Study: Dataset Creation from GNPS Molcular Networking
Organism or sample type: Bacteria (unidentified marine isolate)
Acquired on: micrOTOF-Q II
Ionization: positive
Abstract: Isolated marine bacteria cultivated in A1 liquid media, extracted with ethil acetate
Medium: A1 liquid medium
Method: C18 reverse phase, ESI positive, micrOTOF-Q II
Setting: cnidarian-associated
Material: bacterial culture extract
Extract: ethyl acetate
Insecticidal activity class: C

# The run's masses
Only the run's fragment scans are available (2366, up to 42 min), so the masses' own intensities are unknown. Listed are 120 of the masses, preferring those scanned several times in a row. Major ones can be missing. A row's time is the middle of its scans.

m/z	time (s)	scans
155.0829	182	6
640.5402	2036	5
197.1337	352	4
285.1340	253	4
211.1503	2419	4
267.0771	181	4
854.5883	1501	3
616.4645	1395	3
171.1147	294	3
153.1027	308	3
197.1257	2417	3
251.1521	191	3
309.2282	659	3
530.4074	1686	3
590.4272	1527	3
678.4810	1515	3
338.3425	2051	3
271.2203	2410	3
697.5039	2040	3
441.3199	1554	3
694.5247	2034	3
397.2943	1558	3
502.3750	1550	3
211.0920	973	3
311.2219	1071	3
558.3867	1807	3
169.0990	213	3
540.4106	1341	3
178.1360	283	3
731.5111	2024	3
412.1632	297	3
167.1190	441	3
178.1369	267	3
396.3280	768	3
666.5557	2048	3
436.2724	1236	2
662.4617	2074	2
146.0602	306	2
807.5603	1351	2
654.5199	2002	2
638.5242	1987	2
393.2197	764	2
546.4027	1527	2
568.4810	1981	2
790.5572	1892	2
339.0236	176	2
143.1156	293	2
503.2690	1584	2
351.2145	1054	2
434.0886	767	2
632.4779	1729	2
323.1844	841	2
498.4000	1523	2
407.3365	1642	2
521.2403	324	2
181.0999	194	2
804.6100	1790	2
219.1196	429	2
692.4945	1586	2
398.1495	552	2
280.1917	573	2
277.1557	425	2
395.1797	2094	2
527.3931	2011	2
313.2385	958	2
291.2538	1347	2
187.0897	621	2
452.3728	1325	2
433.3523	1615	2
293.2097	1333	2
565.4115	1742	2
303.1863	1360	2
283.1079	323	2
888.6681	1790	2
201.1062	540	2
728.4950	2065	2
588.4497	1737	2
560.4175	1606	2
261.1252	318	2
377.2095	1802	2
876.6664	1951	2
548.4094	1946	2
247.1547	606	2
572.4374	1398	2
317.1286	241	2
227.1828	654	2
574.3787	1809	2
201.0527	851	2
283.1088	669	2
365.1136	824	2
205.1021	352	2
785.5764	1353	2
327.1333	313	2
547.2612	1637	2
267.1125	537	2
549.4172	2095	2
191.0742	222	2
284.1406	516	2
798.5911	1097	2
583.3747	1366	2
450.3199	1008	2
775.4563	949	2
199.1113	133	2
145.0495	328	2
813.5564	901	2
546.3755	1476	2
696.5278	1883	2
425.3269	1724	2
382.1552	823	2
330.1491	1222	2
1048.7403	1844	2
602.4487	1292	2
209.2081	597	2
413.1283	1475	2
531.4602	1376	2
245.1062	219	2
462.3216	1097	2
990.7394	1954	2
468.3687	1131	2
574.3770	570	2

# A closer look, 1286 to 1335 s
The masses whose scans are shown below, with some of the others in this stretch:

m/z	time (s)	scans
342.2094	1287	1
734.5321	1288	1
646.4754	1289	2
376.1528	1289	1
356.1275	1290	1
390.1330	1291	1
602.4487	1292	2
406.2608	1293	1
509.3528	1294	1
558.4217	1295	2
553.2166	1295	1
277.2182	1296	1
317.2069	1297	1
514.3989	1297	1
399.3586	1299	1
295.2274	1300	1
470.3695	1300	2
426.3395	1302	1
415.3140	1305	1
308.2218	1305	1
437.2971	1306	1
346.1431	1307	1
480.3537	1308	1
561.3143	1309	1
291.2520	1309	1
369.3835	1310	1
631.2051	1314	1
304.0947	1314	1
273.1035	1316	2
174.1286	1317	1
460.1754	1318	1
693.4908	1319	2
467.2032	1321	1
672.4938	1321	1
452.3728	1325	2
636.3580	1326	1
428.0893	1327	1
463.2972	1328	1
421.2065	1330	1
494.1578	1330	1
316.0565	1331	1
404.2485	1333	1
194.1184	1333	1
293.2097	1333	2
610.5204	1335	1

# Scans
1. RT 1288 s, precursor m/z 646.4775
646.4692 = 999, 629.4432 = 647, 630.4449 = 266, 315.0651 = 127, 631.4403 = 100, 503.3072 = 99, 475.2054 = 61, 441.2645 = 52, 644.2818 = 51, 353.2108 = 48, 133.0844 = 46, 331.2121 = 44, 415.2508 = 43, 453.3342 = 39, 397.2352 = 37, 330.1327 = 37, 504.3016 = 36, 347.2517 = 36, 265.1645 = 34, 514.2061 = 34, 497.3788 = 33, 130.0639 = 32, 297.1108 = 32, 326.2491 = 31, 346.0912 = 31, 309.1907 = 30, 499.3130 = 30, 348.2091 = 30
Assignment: Losses from the precursor: NH3 to 629.4432. Fragments with one fitting formula: 130.0639 C9H8N+.

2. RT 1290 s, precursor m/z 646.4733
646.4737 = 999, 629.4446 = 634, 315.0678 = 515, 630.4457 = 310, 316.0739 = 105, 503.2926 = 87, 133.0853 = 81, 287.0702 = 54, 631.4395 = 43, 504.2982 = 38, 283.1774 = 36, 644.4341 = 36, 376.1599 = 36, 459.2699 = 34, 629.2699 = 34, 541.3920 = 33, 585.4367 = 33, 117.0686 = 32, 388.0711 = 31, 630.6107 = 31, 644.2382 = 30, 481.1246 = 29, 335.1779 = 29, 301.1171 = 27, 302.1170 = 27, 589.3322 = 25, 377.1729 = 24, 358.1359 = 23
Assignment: Ranked ion formulas (unconfirmed): C35H68NO7S+, score 0.61. Assuming C35H68NO7S+: assigned ions: 629.4446 C35H65O7S+, 117.0686 C9H9+.

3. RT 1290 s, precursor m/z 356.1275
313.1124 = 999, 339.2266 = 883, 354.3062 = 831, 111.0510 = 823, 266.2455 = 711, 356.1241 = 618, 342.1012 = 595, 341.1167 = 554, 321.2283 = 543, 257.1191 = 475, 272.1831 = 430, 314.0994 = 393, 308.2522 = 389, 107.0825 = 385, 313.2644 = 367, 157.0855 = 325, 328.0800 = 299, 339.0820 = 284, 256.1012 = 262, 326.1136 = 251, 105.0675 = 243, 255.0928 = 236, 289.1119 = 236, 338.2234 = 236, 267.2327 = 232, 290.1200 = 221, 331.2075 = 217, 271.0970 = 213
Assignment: Losses from the precursor: CH2O to 326.1136. Fragments with one fitting formula: 157.0855 C8H13O3+.

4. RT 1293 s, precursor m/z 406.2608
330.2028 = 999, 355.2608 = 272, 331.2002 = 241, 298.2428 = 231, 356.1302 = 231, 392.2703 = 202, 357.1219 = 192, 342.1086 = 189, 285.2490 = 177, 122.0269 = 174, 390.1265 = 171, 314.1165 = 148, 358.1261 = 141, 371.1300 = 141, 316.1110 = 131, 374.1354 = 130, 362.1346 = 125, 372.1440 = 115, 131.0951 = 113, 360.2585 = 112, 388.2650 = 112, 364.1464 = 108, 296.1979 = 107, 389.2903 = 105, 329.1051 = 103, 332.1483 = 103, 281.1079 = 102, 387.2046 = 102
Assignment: Ion formula probably C23H36NO5+. Some main peaks are unassigned, so the spectrum may be mixed.

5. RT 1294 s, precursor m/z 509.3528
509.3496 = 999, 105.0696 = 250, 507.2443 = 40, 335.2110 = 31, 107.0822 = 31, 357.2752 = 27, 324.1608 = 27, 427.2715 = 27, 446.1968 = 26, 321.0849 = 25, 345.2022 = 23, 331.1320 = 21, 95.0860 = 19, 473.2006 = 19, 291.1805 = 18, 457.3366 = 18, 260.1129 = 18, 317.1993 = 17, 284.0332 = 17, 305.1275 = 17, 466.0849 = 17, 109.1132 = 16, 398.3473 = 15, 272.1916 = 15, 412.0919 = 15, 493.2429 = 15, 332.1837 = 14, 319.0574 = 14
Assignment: Fragments with one fitting formula: 105.0696 C8H9+, 95.0860 C7H11+.

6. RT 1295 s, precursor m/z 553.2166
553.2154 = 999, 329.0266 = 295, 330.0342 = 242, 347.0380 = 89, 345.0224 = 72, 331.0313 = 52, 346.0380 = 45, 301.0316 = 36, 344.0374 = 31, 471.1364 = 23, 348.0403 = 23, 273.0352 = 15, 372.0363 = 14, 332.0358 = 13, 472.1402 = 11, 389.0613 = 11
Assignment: Ranked ion formulas (unconfirmed): C27H34N2NaO9+, score 0.14.

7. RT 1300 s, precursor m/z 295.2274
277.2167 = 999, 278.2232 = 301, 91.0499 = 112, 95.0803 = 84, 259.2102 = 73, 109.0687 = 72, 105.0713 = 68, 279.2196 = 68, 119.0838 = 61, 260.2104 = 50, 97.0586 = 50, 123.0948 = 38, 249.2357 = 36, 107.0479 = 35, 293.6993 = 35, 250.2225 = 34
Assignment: Composition C18H31O3+; not identified further. (p = 0.99).
Peak formulas, by exact mass: m/z 278.2232 C18H30O2+•; m/z 277.2167 C18H29O2+ (loss of H2O)

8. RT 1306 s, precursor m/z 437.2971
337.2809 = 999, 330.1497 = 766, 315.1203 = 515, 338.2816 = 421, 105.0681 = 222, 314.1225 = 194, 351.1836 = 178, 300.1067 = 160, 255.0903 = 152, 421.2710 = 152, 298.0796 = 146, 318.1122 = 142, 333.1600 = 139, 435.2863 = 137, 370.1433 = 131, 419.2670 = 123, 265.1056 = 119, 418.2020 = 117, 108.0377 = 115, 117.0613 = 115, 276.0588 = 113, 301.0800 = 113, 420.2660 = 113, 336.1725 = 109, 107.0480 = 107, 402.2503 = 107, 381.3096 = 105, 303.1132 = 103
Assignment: Losses from the precursor: NH3 to 420.2660.

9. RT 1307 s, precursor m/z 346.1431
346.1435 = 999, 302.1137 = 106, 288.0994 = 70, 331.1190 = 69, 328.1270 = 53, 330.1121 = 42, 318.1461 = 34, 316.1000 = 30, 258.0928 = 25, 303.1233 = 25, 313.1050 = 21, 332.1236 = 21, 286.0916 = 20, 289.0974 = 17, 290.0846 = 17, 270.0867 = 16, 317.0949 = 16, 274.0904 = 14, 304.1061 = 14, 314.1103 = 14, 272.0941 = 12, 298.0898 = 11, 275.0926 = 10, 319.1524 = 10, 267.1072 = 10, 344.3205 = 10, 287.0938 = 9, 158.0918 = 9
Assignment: Losses from the precursor: CO to 318.1461.

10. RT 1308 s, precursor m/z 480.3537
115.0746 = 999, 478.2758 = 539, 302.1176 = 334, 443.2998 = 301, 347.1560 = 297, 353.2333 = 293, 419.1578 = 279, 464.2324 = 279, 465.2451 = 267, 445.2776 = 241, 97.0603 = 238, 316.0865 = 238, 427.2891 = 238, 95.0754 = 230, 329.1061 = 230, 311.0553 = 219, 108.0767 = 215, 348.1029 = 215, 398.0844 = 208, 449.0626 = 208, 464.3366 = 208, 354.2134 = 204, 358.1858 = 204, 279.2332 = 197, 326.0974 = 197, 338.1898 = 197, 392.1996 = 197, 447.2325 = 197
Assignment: Not annotated.

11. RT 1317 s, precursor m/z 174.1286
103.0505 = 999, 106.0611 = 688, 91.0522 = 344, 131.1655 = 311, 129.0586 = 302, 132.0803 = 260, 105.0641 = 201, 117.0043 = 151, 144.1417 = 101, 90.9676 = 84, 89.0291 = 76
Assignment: Ion formula probably C12H16N+. Some main peaks are unassigned, so the spectrum may be mixed.

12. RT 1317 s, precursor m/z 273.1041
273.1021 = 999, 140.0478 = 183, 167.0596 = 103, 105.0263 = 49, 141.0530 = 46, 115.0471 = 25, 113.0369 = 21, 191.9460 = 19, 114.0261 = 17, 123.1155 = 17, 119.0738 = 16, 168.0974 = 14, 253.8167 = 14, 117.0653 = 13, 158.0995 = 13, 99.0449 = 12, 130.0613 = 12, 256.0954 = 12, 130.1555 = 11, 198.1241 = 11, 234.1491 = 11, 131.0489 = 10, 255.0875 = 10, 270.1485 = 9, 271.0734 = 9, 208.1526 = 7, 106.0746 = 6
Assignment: Ion C18H13N2O+, likely [M+H]+ of C18H12N2O; structure open. This scan alone may not settle the call. (p = 0.84).
Candidates for C18H12N2O [M+H]+, with the chance of each: 10% phenyl(9H-pyrido[3,4-b]indol-1-yl)methanone, O=C(c1ccccc1)c1nccc2c1[nH]c1ccccc12; 90% something else
Peak formulas, by exact mass: m/z 273.1021 C18H13N2O+ precursor; m/z 167.0596 C11H7N2+ (loss of C7H6O); m/z 140.0478 C10H6N+ (loss of C8H7NO); m/z 131.0489 C9H7O+ (loss of C9H6N2)

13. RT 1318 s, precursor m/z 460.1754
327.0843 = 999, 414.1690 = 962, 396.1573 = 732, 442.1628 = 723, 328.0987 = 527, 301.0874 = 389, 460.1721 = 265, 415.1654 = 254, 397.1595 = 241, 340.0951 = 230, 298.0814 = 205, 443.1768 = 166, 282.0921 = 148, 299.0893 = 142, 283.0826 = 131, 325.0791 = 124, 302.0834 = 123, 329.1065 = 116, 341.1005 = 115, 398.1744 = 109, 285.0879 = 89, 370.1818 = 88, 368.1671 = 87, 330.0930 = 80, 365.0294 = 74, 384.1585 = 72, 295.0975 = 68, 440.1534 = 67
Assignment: Ion formula probably C27H26NO6+. (p = 0.83).
Peak formulas, by exact mass: m/z 460.1721 C27H26NO6+ precursor; m/z 442.1628 C27H24NO5+ (loss of H2O); m/z 414.1690 C26H24NO4+ (loss of CH2O2); m/z 398.1744 C26H24NO3+ (loss of CH2O3); m/z 396.1573 C26H22NO3+ (loss of CH2O2 + H2O); m/z 384.1585 C25H22NO3+ (loss of C2H4O3); m/z 340.0951 C22H14NO3+ (loss of C5H12O3); m/z 327.0843 C18H15O6+ (loss of C9H11N); m/z 299.0893 C17H15O5+ (loss of C10H11NO); m/z 298.0814 C17H14O5+•; m/z 285.0879 C20H13O2+ (loss of C7H13NO4); m/z 283.0826 C16H13NO4+•

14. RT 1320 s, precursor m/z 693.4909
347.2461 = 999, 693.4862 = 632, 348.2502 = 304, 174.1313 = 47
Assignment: The ion at 347.2461 would be the monomer if this is a proton-bound dimer. Ranked ion formulas (unconfirmed): C35H69N2O11+, score 0.10.

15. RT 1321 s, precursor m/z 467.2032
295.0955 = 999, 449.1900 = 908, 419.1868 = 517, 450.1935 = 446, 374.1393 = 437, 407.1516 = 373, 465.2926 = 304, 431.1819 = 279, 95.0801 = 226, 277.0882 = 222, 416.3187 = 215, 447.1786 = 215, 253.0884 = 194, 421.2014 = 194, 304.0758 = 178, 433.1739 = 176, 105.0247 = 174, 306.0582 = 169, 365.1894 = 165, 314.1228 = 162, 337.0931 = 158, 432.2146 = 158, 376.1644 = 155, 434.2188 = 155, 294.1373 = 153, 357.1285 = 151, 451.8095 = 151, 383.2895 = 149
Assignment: Losses from the precursor: H2O to 449.1900. Ranked ion formulas (unconfirmed): C20H32N2NaO9+, score 0.18; C26H31N2O4S+, score 0.16.

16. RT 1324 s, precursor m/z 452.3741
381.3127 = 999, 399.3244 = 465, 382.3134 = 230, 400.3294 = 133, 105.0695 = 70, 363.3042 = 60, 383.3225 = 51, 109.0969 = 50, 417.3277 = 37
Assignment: Ion formula probably C27H50NO4+. (p = 0.66).
Candidates for C27H46O4 [M+NH4]+, with the chance of each: 4% 7alpha,12alpha,24-trihydroxy-5beta-cholestan-3-one, CC(C)C(O)CCC(C)C1CCC2C3C(O)CC4CC(=O)CCC4(C)C3CC(O)C12C; 4% 5alpha-Cholest-25-ene-3alpha,7alpha,12alpha,26-tetrol, CC(=CO)CCCC(C)C1CCC2C3C(O)CC4CC(O)CCC4(C)C3CC(O)C12C; 3% 3alpha,12alpha,25-Trihydroxy-5beta-cholestan-7-one, CC(CCCC(C)(C)O)C1CCC2C3C(=O)CC4CC(O)CCC4(C)C3CC(O)C12C; 89% something else
Peak formulas, by exact mass: m/z 399.3244 C27H43O2+ (loss of 2 H2O + NH3); m/z 381.3127 C27H41O+; m/z 363.3042 C27H39+; m/z 105.0695 C8H9+

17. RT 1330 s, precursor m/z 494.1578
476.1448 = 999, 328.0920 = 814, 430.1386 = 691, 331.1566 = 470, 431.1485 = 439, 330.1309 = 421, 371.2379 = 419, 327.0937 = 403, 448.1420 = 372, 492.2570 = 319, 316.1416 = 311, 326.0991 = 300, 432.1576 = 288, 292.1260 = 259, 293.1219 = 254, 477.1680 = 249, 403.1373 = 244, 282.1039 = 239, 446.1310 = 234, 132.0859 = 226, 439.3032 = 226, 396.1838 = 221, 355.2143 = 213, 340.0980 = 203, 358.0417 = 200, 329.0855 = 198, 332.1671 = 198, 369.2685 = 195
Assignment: Losses from the precursor: H2O to 476.1448, CH2O2 + H2O to 430.1386.

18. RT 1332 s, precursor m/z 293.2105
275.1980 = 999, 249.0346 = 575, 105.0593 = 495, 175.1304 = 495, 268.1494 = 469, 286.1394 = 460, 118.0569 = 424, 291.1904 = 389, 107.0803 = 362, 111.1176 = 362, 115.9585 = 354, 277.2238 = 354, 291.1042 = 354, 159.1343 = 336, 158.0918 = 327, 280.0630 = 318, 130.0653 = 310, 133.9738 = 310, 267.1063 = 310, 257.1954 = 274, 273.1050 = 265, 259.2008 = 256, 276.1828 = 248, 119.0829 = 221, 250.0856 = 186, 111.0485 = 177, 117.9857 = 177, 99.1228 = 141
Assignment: Losses from the precursor: NH3 to 276.1828, H2O to 275.1980.

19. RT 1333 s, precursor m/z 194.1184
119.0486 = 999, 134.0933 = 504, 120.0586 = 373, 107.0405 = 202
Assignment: Composition C11H16NO2+; not identified further. Some main peaks are unassigned, so the spectrum may be mixed.

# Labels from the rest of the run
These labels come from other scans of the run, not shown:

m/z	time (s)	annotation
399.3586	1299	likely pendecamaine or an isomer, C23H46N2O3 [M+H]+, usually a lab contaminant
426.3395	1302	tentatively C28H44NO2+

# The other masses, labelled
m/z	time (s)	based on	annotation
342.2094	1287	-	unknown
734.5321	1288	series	probably a PEG-type polymer or detergent, in a series 44.026 Da apart in neutral mass
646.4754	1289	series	probably a PEG-type polymer or detergent, in a series 44.026 Da apart in neutral mass
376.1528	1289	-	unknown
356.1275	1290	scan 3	unknown
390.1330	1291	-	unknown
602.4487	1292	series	probably a PEG-type polymer or detergent, in a series 44.026 Da apart in neutral mass
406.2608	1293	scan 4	tentatively C23H36NO5+ (the spectrum may be mixed)
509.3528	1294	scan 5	unknown
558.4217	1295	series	probably a PEG-type polymer or detergent, in a series 44.026 Da apart in neutral mass
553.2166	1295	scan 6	unknown
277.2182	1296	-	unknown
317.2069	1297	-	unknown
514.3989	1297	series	probably a PEG-type polymer or detergent, in a series 44.026 Da apart in neutral mass
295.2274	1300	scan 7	C18H31O3+
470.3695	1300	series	probably a PEG-type polymer or detergent, in a series 44.026 Da apart in neutral mass
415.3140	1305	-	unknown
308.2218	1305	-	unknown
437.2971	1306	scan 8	unknown
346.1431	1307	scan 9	unknown
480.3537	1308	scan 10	unknown
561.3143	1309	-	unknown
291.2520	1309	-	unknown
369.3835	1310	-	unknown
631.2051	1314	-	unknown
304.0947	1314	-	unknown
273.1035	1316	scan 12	probably C18H12N2O [M+H]+
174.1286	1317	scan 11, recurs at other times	tentatively C12H16N+ (the spectrum may be mixed) (perhaps background, or a peak's tail)
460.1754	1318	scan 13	tentatively C27H26NO6+
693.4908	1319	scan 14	unknown
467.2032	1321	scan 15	unknown
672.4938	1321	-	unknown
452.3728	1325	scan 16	tentatively C27H50NO4+
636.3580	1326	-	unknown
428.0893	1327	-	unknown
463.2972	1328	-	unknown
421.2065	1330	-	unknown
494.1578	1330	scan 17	unknown
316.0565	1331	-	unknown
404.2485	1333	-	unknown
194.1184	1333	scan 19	probably C11H16NO2+ (the spectrum may be mixed)
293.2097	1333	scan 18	unknown
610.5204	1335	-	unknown